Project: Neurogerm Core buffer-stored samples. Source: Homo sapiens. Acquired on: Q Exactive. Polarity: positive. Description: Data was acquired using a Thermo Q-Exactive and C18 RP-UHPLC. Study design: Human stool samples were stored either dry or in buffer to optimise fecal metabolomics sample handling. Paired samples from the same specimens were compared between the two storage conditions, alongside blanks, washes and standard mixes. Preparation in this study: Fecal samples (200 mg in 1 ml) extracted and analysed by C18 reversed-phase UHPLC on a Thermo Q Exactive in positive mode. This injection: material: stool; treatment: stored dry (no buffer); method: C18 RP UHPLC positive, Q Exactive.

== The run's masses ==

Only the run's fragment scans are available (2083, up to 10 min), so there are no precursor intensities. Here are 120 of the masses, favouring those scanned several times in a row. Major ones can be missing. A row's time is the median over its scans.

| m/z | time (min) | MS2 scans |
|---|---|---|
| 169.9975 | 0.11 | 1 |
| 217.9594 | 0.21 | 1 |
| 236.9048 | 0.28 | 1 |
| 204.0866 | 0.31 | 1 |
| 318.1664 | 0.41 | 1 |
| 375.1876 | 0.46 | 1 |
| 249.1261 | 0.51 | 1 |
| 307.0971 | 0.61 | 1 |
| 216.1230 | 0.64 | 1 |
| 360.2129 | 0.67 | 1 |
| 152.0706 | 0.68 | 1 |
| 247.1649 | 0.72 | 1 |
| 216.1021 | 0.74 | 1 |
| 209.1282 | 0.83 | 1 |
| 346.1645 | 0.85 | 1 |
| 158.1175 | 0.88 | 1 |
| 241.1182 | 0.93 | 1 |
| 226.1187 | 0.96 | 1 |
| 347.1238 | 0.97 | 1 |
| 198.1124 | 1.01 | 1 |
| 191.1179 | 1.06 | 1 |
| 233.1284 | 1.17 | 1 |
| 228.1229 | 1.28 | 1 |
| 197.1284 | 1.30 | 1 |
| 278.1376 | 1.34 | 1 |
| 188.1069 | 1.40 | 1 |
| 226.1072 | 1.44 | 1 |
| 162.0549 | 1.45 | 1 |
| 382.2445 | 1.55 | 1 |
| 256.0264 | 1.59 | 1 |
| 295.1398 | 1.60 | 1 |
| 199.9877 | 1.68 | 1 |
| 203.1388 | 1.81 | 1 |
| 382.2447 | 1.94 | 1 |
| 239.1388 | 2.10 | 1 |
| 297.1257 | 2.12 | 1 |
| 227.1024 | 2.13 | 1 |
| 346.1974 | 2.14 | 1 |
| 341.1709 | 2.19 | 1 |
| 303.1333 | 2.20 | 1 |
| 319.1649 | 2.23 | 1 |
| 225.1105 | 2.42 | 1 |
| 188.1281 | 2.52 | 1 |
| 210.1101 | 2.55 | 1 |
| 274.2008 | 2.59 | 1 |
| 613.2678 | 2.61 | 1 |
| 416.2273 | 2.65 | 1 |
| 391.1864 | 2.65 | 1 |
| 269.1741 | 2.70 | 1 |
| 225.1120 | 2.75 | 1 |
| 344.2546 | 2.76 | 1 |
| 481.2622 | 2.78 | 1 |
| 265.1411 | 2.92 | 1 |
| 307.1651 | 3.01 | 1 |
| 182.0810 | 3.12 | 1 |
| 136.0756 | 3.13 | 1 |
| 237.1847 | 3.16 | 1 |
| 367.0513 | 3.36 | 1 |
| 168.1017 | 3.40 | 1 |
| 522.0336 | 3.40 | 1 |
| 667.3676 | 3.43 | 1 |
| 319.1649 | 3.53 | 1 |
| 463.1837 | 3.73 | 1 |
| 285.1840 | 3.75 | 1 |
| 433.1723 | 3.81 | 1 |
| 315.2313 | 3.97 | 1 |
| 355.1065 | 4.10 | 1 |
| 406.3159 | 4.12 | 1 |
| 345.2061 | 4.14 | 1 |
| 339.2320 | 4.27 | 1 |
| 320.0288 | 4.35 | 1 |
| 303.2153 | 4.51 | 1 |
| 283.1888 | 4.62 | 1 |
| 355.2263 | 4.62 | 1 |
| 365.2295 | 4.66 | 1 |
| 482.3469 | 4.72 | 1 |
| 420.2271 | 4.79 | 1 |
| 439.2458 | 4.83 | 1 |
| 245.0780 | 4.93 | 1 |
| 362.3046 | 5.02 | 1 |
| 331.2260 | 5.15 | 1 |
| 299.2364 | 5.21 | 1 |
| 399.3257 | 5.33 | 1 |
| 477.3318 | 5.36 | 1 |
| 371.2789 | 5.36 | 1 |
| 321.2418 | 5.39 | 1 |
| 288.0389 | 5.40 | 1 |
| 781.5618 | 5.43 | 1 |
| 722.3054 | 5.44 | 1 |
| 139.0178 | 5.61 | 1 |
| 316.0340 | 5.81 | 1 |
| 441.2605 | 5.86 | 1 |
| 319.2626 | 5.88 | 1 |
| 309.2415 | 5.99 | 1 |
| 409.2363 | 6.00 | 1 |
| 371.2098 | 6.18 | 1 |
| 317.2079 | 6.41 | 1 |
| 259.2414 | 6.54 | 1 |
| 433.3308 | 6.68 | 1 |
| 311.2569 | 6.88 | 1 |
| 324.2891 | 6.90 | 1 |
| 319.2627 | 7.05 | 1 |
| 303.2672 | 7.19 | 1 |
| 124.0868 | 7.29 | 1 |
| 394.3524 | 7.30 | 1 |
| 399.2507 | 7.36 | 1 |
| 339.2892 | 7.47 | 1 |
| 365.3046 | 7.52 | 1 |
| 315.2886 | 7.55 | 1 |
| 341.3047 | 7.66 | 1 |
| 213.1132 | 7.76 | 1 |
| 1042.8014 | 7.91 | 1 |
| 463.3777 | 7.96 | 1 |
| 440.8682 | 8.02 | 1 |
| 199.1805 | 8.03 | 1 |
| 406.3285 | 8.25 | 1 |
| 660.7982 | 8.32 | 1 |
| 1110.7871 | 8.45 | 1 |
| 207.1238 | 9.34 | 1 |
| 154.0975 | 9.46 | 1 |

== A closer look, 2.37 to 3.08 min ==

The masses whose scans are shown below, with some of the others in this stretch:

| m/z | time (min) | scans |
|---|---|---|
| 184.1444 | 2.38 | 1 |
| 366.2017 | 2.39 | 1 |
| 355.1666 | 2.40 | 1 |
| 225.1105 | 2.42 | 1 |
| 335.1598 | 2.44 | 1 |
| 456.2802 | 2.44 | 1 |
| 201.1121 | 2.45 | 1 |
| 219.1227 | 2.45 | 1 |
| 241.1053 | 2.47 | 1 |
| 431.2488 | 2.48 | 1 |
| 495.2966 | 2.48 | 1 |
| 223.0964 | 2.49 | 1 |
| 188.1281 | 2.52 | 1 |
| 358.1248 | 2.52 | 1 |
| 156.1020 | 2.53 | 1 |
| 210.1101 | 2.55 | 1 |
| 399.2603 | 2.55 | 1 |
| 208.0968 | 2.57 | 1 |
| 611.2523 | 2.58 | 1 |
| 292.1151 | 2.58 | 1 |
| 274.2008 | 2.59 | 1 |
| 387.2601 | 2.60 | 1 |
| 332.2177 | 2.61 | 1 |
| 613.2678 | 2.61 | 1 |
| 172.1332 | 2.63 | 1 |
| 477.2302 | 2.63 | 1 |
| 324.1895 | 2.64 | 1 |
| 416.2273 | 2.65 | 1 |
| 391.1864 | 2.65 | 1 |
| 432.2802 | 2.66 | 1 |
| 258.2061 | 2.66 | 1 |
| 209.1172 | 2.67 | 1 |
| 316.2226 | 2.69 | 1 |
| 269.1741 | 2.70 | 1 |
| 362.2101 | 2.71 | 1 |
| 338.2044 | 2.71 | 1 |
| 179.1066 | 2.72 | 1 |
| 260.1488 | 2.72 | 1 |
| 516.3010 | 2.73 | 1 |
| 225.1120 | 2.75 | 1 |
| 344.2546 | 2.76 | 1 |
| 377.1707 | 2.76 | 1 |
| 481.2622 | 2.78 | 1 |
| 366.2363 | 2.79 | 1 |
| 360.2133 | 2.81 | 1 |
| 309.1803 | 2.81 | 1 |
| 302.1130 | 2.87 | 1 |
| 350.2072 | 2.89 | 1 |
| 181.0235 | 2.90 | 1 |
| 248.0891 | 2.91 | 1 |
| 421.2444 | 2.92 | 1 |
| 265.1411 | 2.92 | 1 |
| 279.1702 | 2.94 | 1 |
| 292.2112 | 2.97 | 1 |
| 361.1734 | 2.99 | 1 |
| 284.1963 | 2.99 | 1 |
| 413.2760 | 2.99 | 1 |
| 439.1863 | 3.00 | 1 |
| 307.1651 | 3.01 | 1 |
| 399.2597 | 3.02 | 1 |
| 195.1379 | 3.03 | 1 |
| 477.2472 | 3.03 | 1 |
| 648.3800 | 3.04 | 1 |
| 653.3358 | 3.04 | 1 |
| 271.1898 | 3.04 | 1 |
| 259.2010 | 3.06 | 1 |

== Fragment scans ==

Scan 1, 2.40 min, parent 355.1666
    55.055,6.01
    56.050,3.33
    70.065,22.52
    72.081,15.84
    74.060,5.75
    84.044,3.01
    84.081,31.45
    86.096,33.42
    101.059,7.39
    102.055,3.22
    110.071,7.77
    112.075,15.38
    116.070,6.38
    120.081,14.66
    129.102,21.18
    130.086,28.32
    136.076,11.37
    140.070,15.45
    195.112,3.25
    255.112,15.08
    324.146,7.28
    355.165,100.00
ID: Low-mass fragments fit 136.076 C8H10NO+, 130.086 C6H12NO2+, 129.102 C6H13N2O+, 120.081 C8H10N+, 116.070 C5H10NO2+, 110.071 C5H8N3+, 102.055 C4H8NO2+, 86.096 C5H12N+, 84.081 C5H10N+, 84.044 C4H6NO+, 74.060 C3H8NO+, 72.081 C4H10N+, 70.065 C4H8N+, 56.050 C3H6N+, 55.055 C4H7+. Possible markers: 136.076 (tyrosine immonium), 120.081 (phenylalanine immonium), 110.071 (histidine immonium).

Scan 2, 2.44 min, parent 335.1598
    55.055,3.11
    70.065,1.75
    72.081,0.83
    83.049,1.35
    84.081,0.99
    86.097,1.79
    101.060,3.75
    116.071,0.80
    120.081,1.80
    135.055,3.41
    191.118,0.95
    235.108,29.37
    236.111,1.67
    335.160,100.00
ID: Ion formula probably C17H23N2O5+. Another ion of the same compound would help confirm this.
Fragment ions:
m/z 335.160 C17H23N2O5+ precursor
m/z 235.108 C12H15N2O3+
m/z 135.055 C7H7N2O+
m/z 120.081 C8H10N+
m/z 101.060 C5H9O2+
m/z 86.097 C5H12N+
m/z 83.049 C5H7O+
m/z 70.065 C4H8N+
m/z 55.055 C4H7+

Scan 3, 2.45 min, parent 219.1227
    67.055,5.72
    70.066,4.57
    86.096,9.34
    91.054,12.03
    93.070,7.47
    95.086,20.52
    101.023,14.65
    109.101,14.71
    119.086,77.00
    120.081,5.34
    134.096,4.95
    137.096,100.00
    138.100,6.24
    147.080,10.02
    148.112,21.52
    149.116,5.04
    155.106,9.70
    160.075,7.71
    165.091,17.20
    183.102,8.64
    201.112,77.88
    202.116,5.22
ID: Tentatively 4-hydroxydecanedioic acid, O=C(O)CCCCCC(O)CCC(=O)O or a related isomer (C10H18O5, [M+H]+). Likely class: Hydroxy acids and derivatives.
Fragment ions:
m/z 201.112 C10H17O4+
m/z 183.102 C10H15O3+
m/z 165.091 C10H13O2+
m/z 155.106 C9H15O2+
m/z 147.080 C10H11O+
m/z 137.096 C9H13O+
m/z 119.086 C9H11+
m/z 109.101 C8H13+
m/z 101.023 C4H5O3+
m/z 95.086 C7H11+
m/z 93.070 C7H9+
m/z 91.054 C7H7+
m/z 67.055 C5H7+

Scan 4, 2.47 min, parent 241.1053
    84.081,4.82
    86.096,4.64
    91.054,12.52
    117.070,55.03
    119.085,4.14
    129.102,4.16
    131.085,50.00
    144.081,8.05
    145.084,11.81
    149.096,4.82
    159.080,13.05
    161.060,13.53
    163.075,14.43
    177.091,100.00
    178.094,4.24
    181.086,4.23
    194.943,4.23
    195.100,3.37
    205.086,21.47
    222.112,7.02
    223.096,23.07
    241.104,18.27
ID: Comes out with scan 3, and the two masses fit one molecule, C10H18O5, as [M+H]+ there and [M+Na]+ here. Going by this scan only: Likely formula C12H16O5 ([M+H]+, ion C12H17O5+).
Fragment ions:
m/z 223.096 C12H15O4+
m/z 205.086 C12H13O3+
m/z 181.086 C10H13O3+
m/z 177.091 C11H13O2+
m/z 163.075 C10H11O2+
m/z 161.060 C10H9O2+
m/z 159.080 C11H11O+
m/z 149.096 C10H13O+
m/z 131.085 C10H11+
m/z 119.085 C9H11+
m/z 117.070 C9H9+
m/z 91.054 C7H7+

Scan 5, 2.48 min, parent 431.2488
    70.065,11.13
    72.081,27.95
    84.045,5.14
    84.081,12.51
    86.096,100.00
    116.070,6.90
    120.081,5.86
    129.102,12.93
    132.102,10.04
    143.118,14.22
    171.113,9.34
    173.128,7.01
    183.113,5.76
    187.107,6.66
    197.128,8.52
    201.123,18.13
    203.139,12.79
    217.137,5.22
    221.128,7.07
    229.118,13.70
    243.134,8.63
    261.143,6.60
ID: Tentatively CCC(C)C(N)C(=O)NC(C)C(=O)NC(C(=O)NC(CCC(=O)O)C(=O)O)C(C)C or a related isomer (C19H34N4O7, [M+H]+).
Fragment ions:
m/z 243.134 C11H19N2O4+
m/z 229.118 C10H17N2O4+
m/z 221.128 C12H17N2O2+
m/z 203.139 C9H19N2O3+
m/z 201.123 C9H17N2O3+
m/z 197.128 C10H17N2O2+
m/z 187.107 C8H15N2O3+
m/z 183.113 C9H15N2O2+
m/z 173.128 C8H17N2O2+
m/z 171.113 C8H15N2O2+
m/z 143.118 C7H15N2O+
m/z 132.102 C6H14NO2+
m/z 129.102 C6H13N2O+
m/z 120.081 C8H10N+
m/z 116.070 C5H10NO2+
m/z 86.096 C5H12N+
m/z 84.081 C5H10N+
m/z 84.045 C4H6NO+
m/z 72.081 C4H10N+
m/z 70.065 C4H8N+

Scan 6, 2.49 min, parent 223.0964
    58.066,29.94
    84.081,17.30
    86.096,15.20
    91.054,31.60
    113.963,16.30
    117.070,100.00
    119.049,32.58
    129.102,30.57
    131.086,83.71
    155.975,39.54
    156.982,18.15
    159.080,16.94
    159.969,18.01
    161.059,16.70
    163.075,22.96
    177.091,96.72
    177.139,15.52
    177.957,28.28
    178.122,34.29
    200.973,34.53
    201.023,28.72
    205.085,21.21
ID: Precursor loses H2O to 205.085, CH2O2 to 177.091, C2H4O2 to 163.075, C5H8O4 to 91.054. Low-mass fragments fit 131.086 C10H11+, 117.070 C9H9+, 91.054 C7H7+, 86.096 C5H12N+, 84.081 C5H10N+, 58.066 C3H8N+. Possible markers: 91.054 (benzyl or tropylium), 86.096 (leucine or isoleucine immonium), 84.081 (lysine or pipecolate immonium).

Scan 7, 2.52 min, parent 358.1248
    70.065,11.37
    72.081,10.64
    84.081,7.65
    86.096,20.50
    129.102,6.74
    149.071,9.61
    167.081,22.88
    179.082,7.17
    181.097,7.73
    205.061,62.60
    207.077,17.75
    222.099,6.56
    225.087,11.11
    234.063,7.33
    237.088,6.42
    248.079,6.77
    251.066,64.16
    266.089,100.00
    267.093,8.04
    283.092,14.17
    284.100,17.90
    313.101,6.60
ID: Ranked ion formulas (unconfirmed): C14H20N3O8+, score 0.20. Low-mass fragments fit 167.081 C8H11N2O2+, 129.102 C6H13N2O+, 86.096 C5H12N+, 84.081 C5H10N+, 72.081 C4H10N+, 70.065 C4H8N+. Possible markers: 86.096 (leucine or isoleucine immonium).

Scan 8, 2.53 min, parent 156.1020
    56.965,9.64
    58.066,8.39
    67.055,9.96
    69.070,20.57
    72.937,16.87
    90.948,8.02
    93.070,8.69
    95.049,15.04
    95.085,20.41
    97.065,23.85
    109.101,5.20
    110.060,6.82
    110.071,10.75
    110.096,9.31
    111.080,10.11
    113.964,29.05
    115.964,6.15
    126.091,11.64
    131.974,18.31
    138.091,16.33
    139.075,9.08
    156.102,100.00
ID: Ion formula C8H14NO2+; adduct and structure open.
Fragment ions:
m/z 156.102 C8H14NO2+ precursor
m/z 139.075 C8H11O2+
m/z 138.091 C8H12NO+
m/z 126.091 C7H12NO+
m/z 111.080 C7H11O+
m/z 110.096 C7H12N+
m/z 110.060 C6H8NO+
m/z 97.065 C6H9O+
m/z 95.085 C7H11+
m/z 95.049 C6H7O+
m/z 93.070 C7H9+
m/z 69.070 C5H9+
m/z 67.055 C5H7+
m/z 58.066 C3H8N+

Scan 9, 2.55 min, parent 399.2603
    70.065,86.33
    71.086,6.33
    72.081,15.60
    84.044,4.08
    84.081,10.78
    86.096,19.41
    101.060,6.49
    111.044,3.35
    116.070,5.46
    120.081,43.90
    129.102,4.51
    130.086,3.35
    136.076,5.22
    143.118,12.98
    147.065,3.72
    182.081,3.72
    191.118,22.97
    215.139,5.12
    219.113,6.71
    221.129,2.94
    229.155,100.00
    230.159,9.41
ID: Tentatively CCC(C)C(NC(=O)C1CCCN1C(=O)C(NC(=O)C(C)N)C(C)C)C(=O)O or a related isomer (C19H34N4O5, [M+H]+). Likely class: Polypeptides.
Chance of each structure for C19H34N4O5 [M+H]+:
CCC(C)C(NC(=O)C1CCCN1C(=O)C(NC(=O)C(C)N)C(C)C)C(=O)O (0.12)
CCC(C)C(NC(=O)C1CCCN1C(=O)C(C)NC(=O)C(N)C(C)C)C(=O)O (in silico) (0.04)
not listed (0.84)
Fragment ions:
m/z 229.155 C11H21N2O3+
m/z 219.113 C12H15N2O2+
m/z 215.139 C10H19N2O3+
m/z 191.118 C11H15N2O+
m/z 143.118 C7H15N2O+
m/z 136.076 C8H10NO+
m/z 129.102 C6H13N2O+
m/z 120.081 C8H10N+
m/z 116.070 C5H10NO2+
m/z 101.060 C5H9O2+
m/z 86.096 C5H12N+
m/z 84.081 C5H10N+
m/z 84.044 C4H6NO+
m/z 72.081 C4H10N+
m/z 71.086 C5H11+
m/z 70.065 C4H8N+

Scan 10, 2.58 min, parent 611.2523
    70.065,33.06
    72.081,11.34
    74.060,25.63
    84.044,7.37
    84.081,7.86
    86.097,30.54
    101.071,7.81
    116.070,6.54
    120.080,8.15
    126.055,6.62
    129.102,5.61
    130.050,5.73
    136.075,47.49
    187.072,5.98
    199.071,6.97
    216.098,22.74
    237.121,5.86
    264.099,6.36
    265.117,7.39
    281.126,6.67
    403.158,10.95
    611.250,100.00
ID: Low-mass fragments fit 130.050 C5H8NO3+, 126.055 C6H8NO2+, 120.080 C8H10N+, 116.070 C5H10NO2+, 101.071 C4H9N2O+, 86.097 C5H12N+, 84.081 C5H10N+, 84.044 C4H6NO+, 74.060 C3H8NO+, 72.081 C4H10N+, 70.065 C4H8N+. Possible markers: 120.080 (phenylalanine immonium), 86.097 (leucine or isoleucine immonium), 84.081 (lysine or pipecolate immonium).

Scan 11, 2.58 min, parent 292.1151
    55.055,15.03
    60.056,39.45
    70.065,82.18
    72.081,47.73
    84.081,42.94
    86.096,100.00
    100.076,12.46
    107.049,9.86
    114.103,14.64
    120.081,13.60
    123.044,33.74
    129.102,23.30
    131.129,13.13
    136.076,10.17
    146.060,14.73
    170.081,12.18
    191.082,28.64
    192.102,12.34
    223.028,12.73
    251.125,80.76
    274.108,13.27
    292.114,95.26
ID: Low-mass fragments fit 136.076 C8H10NO+, 129.102 C6H13N2O+, 123.044 C7H7O2+, 120.081 C8H10N+, 114.103 C5H12N3+, 100.076 C5H10NO+, 86.096 C5H12N+, 84.081 C5H10N+, 72.081 C4H10N+, 70.065 C4H8N+, 55.055 C4H7+. Possible markers: 86.096 (leucine or isoleucine immonium), 84.081 (lysine or pipecolate immonium), 70.065 (proline immonium).

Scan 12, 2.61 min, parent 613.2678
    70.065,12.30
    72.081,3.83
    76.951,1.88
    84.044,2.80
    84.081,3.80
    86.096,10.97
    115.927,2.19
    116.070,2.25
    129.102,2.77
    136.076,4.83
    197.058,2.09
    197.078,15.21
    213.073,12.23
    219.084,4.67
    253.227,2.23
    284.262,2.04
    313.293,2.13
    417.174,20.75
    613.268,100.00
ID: Low-mass fragments fit 136.076 C8H10NO+, 129.102 C6H13N2O+, 116.070 C5H10NO2+, 86.096 C5H12N+, 84.081 C5H10N+, 84.044 C4H6NO+, 72.081 C4H10N+, 70.065 C4H8N+. Possible markers: 136.076 (tyrosine immonium), 86.096 (leucine or isoleucine immonium), 84.081 (lysine or pipecolate immonium).

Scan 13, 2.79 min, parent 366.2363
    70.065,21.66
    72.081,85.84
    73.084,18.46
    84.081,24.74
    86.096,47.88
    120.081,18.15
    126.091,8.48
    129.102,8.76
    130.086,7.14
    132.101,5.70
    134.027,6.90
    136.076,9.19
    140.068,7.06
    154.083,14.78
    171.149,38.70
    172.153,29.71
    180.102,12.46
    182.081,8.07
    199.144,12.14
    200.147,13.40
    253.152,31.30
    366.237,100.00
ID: Likely formula C17H33N3O4 ([M+Na]+, ion C17H33N3NaO4+).
Fragment ions:
m/z 366.237 C17H33N3NaO4+ precursor
m/z 253.152 C11H22N2NaO3+
m/z 199.144 C10H19N2O2+
m/z 182.081 C9H12NO3+
m/z 180.102 C10H14NO2+
m/z 171.149 C9H19N2O+
m/z 154.083 C6H13NNaO2+
m/z 140.068 C5H11NNaO2+
m/z 136.076 C8H10NO+
m/z 132.101 C6H14NO2+
m/z 130.086 C6H12NO2+
m/z 129.102 C6H13N2O+
m/z 126.091 C7H12NO+
m/z 120.081 C8H10N+
m/z 86.096 C5H12N+
m/z 84.081 C5H10N+
m/z 72.081 C4H10N+
m/z 70.065 C4H8N+

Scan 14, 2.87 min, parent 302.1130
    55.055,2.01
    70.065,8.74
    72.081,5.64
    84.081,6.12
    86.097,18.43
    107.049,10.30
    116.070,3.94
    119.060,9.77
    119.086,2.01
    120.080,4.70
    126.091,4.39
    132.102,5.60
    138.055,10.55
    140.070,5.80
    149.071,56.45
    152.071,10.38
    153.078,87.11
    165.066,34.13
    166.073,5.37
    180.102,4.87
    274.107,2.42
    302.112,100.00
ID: [M+H]+ of C15H15N3O4; best candidate, uncertain: Cc1ncc(CO)c(C=NNc2ccc(C(=O)O)cc2)c1O.
Chance of each structure for C15H15N3O4 [M+H]+:
Cc1ncc(CO)c(C=NNc2ccc(C(=O)O)cc2)c1O (0.51)
Cc1ncc(CO)c(C=NN=Cc2ccc(O)c(O)c2)c1O (0.08)
not listed (0.41)
Fragment ions:
m/z 302.112 C15H16N3O4+ precursor
m/z 165.066 C8H9N2O2+
m/z 153.078 C8H11NO2+•
m/z 152.071 C8H10NO2+
m/z 149.071 C8H9N2O+
m/z 140.070 C7H10NO2+
m/z 138.055 C7H8NO2+
m/z 126.091 C7H12NO+
m/z 120.080 C8H10N+
m/z 119.060 C7H7N2+
m/z 116.070 C5H10NO2+
m/z 107.049 C7H7O+
m/z 84.081 C5H10N+
m/z 72.081 C4H10N+
m/z 70.065 C4H8N+

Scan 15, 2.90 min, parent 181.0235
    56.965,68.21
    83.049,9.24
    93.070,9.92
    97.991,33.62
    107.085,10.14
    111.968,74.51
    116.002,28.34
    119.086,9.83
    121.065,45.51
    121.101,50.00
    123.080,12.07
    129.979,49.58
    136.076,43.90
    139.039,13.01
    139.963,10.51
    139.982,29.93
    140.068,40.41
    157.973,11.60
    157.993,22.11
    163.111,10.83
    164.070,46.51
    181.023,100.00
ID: Not annotated.

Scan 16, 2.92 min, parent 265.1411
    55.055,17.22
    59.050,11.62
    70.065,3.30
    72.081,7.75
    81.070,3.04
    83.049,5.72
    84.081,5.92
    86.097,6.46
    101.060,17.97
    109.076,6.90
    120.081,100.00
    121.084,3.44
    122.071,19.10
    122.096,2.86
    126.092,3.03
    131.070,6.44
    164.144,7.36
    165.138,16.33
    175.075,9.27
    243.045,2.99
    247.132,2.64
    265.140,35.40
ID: Low-mass fragments fit 131.070 C6H11O3+, 122.071 C6H8N3+, 120.081 C8H10N+, 109.076 C6H9N2+, 101.060 C5H9O2+, 86.097 C5H12N+, 84.081 C5H10N+, 83.049 C5H7O+, 72.081 C4H10N+, 59.050 C3H7O+, 55.055 C4H7+. Possible markers: 120.081 (phenylalanine immonium).

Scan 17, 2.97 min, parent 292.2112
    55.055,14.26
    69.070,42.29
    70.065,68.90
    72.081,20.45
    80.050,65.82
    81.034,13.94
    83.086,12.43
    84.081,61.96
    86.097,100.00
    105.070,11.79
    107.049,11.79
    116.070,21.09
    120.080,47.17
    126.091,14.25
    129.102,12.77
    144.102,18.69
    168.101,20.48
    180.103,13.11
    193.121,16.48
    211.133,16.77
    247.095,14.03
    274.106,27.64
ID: Ranked ion formulas (unconfirmed): C14H30NO5+, score 0.58. Under C14H30NO5+: assigned ions: 211.133 C12H19O3+, 107.049 C7H7O+, 105.070 C8H9+, 83.086 C6H11+, 81.034 C5H5O+, 69.070 C5H9+, 55.055 C4H7+.

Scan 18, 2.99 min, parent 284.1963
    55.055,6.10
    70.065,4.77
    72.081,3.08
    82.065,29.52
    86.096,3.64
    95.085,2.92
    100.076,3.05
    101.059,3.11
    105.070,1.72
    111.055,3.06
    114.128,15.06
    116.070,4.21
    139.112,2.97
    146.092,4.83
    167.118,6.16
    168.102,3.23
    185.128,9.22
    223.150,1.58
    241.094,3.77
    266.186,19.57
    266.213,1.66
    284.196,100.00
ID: Ion formula probably C14H26N3O3+.
Fragment ions:
m/z 284.196 C14H26N3O3+ precursor
m/z 266.186 C14H24N3O2+
m/z 185.128 C9H17N2O2+
m/z 168.102 C9H14NO2+
m/z 167.118 C9H15N2O+
m/z 146.092 C5H12N3O2+
m/z 139.112 C9H15O+
m/z 116.070 C5H10NO2+
m/z 114.128 C7H16N+
m/z 111.055 C5H7N2O+
m/z 105.070 C8H9+
m/z 101.059 C5H9O2+
m/z 100.076 C5H10NO+
m/z 95.085 C7H11+
m/z 86.096 C5H12N+
m/z 82.065 C5H8N+
m/z 72.081 C4H10N+
m/z 70.065 C4H8N+
m/z 55.055 C4H7+

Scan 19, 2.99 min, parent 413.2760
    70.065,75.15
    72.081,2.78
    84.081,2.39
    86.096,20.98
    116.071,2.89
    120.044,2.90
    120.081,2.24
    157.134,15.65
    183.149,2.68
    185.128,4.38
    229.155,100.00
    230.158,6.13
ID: Likely formula C20H36N4O5 ([M+H]+, ion C20H37N4O5+). Likely class: Polypeptides.
Fragment ions:
m/z 229.155 C11H21N2O3+
m/z 185.128 C9H17N2O2+
m/z 157.134 C8H17N2O+
m/z 86.096 C5H12N+
m/z 70.065 C4H8N+

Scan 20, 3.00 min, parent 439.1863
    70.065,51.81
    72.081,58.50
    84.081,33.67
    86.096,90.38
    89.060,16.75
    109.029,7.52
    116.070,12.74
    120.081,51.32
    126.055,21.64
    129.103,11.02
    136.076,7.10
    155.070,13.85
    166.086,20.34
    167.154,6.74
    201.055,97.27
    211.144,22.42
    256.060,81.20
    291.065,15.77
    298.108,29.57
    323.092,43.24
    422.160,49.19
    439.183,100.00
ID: Ranked ion formulas (unconfirmed): C24H27N2O6+, score 0.87. Under C24H27N2O6+: peaks explained: 422.160 C24H24NO6+, 323.092 C19H15O5+, 298.108 C17H16NO4+, 291.065 C18H11O4+, 256.060 C14H10NO4+, 211.144 C11H19N2O2+, 201.055 C12H9O3+, 167.154 C10H19N2+, 166.086 C9H12NO2+, 155.070 C8H11O3+, 136.076 C8H10NO+, 129.103 C6H13N2O+, 126.055 C6H8NO2+, 120.081 C8H10N+, 116.070 C5H10NO2+, 109.029 C6H5O2+, 86.096 C5H12N+, 84.081 C5H10N+, 72.081 C4H10N+, 70.065 C4H8N+. Precursor loses NH3 to 422.160.

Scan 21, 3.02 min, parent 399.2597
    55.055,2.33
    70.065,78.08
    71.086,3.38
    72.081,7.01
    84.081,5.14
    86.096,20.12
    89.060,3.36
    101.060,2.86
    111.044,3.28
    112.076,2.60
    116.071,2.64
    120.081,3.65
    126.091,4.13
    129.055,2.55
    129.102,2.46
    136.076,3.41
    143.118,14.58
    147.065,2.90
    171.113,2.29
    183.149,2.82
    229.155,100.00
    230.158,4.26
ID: Tentatively CCC(C)C(NC(=O)C1CCCN1C(=O)C(NC(=O)C(C)N)C(C)C)C(=O)O or a related isomer (C19H34N4O5, [M+H]+).
Chance of each structure for C19H34N4O5 [M+H]+:
CCC(C)C(NC(=O)C1CCCN1C(=O)C(NC(=O)C(C)N)C(C)C)C(=O)O (0.36)
CC(C)CC(NC(=O)C1CCCN1C(=O)C(NC(=O)C(C)N)C(C)C)C(=O)O (in silico) (0.03)
not listed (0.61)
Fragment ions:
m/z 229.155 C11H21N2O3+
m/z 143.118 C7H15N2O+
m/z 126.091 C7H12NO+
m/z 86.096 C5H12N+
m/z 84.081 C5H10N+
m/z 72.081 C4H10N+
m/z 70.065 C4H8N+

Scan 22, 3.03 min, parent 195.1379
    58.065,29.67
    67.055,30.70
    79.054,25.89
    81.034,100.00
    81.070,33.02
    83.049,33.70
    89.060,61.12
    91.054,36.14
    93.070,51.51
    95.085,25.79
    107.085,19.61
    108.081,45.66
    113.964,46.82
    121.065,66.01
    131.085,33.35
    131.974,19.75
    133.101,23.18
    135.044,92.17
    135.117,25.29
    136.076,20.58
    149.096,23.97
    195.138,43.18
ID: Ion formula C12H19O2+; adduct and structure open.
Fragment ions:
m/z 195.138 C12H19O2+ precursor
m/z 149.096 C10H13O+
m/z 135.117 C10H15+
m/z 133.101 C10H13+
m/z 131.085 C10H11+
m/z 121.065 C8H9O+
m/z 107.085 C8H11+
m/z 95.085 C7H11+
m/z 93.070 C7H9+
m/z 91.054 C7H7+
m/z 83.049 C5H7O+
m/z 81.070 C6H9+
m/z 81.034 C5H5O+
m/z 79.054 C6H7+
m/z 67.055 C5H7+

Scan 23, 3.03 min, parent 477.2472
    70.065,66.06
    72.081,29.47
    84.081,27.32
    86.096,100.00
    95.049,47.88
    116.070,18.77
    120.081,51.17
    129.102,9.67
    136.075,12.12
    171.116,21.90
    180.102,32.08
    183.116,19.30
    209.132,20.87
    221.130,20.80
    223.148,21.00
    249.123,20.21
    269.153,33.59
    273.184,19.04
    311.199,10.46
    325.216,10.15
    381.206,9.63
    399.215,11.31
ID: Low-mass fragments fit 171.116 C13H15+, 129.102 C6H13N2O+, 120.081 C8H10N+, 116.070 C5H10NO2+, 86.096 C5H12N+, 84.081 C5H10N+, 72.081 C4H10N+, 70.065 C4H8N+. Possible markers: 120.081 (phenylalanine immonium), 86.096 (leucine or isoleucine immonium), 84.081 (lysine or pipecolate immonium).

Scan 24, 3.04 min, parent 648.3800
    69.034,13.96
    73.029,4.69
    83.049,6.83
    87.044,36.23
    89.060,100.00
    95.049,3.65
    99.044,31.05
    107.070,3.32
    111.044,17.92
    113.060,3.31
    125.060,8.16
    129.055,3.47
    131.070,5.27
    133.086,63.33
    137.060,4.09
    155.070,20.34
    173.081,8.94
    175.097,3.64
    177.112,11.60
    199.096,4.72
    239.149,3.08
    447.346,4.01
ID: Likely formula C28H54O15 ([M+NH4]+, ion C28H58NO15+).
Chance of each structure for C28H54O15 [M+NH4]+:
OCCOCCOCCOCCOCCOCCOC1COC2C(OCCOCCOCCOCCOCCO)COC12 (in silico) (0.14)
not listed (0.86)
Fragment ions:
m/z 199.096 C10H15O4+
m/z 177.112 C8H17O4+
m/z 173.081 C8H13O4+
m/z 155.070 C8H11O3+
m/z 137.060 C8H9O2+
m/z 133.086 C6H13O3+
m/z 131.070 C6H11O3+
m/z 125.060 C7H9O2+
m/z 111.044 C6H7O2+
m/z 99.044 C5H7O2+
m/z 89.060 C4H9O2+
m/z 87.044 C4H7O2+
m/z 83.049 C5H7O+
m/z 73.029 C3H5O2+
m/z 69.034 C4H5O+

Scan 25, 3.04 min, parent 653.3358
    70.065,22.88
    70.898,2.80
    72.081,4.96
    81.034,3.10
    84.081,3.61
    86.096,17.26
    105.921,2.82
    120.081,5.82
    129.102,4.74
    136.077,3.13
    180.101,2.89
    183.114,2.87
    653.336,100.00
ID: Comes out with scan 24, and the two masses fit one molecule, C28H54O15, as [M+NH4]+ there and [M+Na]+ here. Without that clue: Formula C36H41FN8O3 ([M+H]+), rings plus double bonds: 20. No structure assigned.
Fragment ions:
m/z 653.336 C36H42FN8O3+ precursor
m/z 183.114 C6H16FN2O3+
m/z 129.102 C6H13N2O+
m/z 120.081 C8H10N+
m/z 86.096 C5H12N+
m/z 84.081 C5H10N+
m/z 81.034 C5H5O+
m/z 72.081 C4H10N+
m/z 70.065 C4H8N+

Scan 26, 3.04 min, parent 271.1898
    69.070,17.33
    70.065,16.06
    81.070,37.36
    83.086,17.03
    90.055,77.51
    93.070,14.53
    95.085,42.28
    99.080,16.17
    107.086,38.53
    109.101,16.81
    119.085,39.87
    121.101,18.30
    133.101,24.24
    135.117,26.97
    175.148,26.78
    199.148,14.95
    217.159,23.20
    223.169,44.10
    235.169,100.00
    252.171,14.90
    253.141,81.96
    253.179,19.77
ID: Precursor loses H2O to 253.179, 2 H2O to 235.169, 3 H2O to 217.159. Low-mass fragments fit 135.117 C10H15+, 121.101 C9H13+, 109.101 C8H13+, 107.086 C8H11+, 99.080 C6H11O+, 95.085 C7H11+, 93.070 C7H9+, 83.086 C6H11+, 81.070 C6H9+, 70.065 C4H8N+, 69.070 C5H9+. Possible markers: 70.065 (proline immonium).

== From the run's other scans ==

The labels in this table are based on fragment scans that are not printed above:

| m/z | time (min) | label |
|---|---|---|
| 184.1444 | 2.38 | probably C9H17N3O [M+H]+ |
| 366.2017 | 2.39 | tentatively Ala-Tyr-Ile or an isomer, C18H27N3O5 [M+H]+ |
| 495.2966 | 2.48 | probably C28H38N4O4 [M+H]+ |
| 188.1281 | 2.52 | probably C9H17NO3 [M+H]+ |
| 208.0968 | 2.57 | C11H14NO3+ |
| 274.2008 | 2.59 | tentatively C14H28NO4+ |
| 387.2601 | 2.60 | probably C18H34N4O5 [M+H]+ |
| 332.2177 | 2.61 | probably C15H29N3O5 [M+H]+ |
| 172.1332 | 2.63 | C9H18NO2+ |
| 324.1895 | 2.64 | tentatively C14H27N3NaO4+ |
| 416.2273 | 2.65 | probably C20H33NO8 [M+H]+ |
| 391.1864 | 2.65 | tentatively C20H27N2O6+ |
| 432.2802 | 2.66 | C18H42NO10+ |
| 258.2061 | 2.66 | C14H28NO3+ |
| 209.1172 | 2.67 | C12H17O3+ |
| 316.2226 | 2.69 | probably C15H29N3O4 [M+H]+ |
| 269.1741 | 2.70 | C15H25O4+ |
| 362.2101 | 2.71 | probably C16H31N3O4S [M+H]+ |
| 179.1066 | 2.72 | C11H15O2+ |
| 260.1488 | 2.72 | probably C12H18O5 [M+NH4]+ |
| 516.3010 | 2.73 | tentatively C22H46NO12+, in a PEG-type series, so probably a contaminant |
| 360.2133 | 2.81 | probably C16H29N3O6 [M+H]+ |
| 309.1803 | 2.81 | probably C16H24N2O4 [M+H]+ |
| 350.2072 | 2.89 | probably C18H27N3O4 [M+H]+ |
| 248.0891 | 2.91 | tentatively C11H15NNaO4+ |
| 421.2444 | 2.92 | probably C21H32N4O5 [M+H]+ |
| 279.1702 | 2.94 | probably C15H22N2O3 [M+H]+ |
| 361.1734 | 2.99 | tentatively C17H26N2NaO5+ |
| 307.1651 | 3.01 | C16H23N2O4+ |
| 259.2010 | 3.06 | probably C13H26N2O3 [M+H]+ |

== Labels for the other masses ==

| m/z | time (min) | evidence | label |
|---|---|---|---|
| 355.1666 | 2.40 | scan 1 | no label |
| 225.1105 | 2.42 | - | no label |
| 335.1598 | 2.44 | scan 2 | tentatively C17H23N2O5+ |
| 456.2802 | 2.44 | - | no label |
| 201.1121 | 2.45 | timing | probably [M+H-H2O]+ of the molecule that gives 219.1227 (tentatively 4-hydroxydecanedioic acid or an isomer) |
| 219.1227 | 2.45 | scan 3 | tentatively 4-hydroxydecanedioic acid or an isomer, C10H18O5 [M+H]+ |
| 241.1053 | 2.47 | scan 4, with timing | probably C12H16O5 [M+H]+, though it may just be [M+Na]+ of the molecule that gives 219.1227 (tentatively 4-hydroxydecanedioic acid or an isomer) |
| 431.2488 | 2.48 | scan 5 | tentatively CCC(C)C(N)C(=O)NC(C)C(=O)NC(C(=O)NC(CCC(=O)O)C(=O)O)C(C)C or an isomer, C19H34N4O7 [M+H]+ |
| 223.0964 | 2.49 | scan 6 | no label |
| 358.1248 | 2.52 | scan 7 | no label |
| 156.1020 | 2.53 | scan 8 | C8H14NO2+ |
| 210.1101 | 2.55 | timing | probably [M+Na]+ of the molecule that gives 188.1281 (C9H17NO3) |
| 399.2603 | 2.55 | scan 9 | tentatively CCC(C)C(NC(=O)C1CCCN1C(=O)C(NC(=O)C(C)N)C(C)C)C(=O)O or an isomer, C19H34N4O5 [M+H]+ |
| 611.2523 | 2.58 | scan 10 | no label |
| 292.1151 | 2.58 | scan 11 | no label |
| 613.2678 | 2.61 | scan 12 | no label |
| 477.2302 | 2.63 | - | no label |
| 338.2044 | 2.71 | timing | probably [M+Na]+ of the molecule that gives 316.2226 (C15H29N3O4) |
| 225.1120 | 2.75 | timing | probably [M+H-H2O]+ of the molecule that gives 260.1488 (C12H18O5) |
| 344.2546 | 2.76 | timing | probably [M+H]+ of the molecule that gives 366.2363 (C17H33N3O4) |
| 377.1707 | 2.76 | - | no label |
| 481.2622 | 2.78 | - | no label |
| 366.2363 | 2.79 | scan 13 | probably C17H33N3O4 [M+Na]+ |
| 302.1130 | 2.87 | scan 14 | tentatively Cc1ncc(CO)c(C=NNc2ccc(C(=O)O)cc2)c1O, C15H15N3O4 [M+H]+ |
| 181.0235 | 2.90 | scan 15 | no label |
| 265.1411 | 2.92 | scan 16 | no label |
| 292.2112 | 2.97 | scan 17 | no label |
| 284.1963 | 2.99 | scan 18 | tentatively C14H26N3O3+ |
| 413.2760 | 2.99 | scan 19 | probably C20H36N4O5 [M+H]+ |
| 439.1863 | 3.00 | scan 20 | no label |
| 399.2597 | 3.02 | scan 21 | tentatively CCC(C)C(NC(=O)C1CCCN1C(=O)C(NC(=O)C(C)N)C(C)C)C(=O)O or an isomer, C19H34N4O5 [M+H]+ |
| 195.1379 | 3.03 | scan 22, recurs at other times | C12H19O2+ (perhaps background, or a peak's tail) |
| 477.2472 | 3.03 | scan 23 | no label |
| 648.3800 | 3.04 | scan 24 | probably C28H54O15 [M+NH4]+, in a PEG-type series, so probably a contaminant |
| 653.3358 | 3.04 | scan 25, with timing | probably C36H41FN8O3 [M+H]+, though it may just be [M+Na]+ of the molecule that gives 648.3800 (C28H54O15) |
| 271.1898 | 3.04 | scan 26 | no label |

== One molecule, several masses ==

- At 2.45 min, 2 masses probably come from one molecule, tentatively 4-hydroxydecanedioic acid or an isomer (C10H18O5): 219.1227 [M+H]+ and 201.1121 [M+H-H2O]+.
- At 2.52 min, 2 masses probably come from one molecule, C9H17NO3: 188.1281 [M+H]+ and 210.1101 [M+Na]+.
- At 2.69 min, 2 masses probably come from one molecule, C15H29N3O4: 316.2226 [M+H]+ and 338.2044 [M+Na]+.
- At 2.72 min, 2 masses probably come from one molecule, C12H18O5: 260.1488 [M+NH4]+ and 225.1120 [M+H-H2O]+.
- At 2.79 min, 2 masses probably come from one molecule, C17H33N3O4: 366.2363 [M+Na]+ and 344.2546 [M+H]+.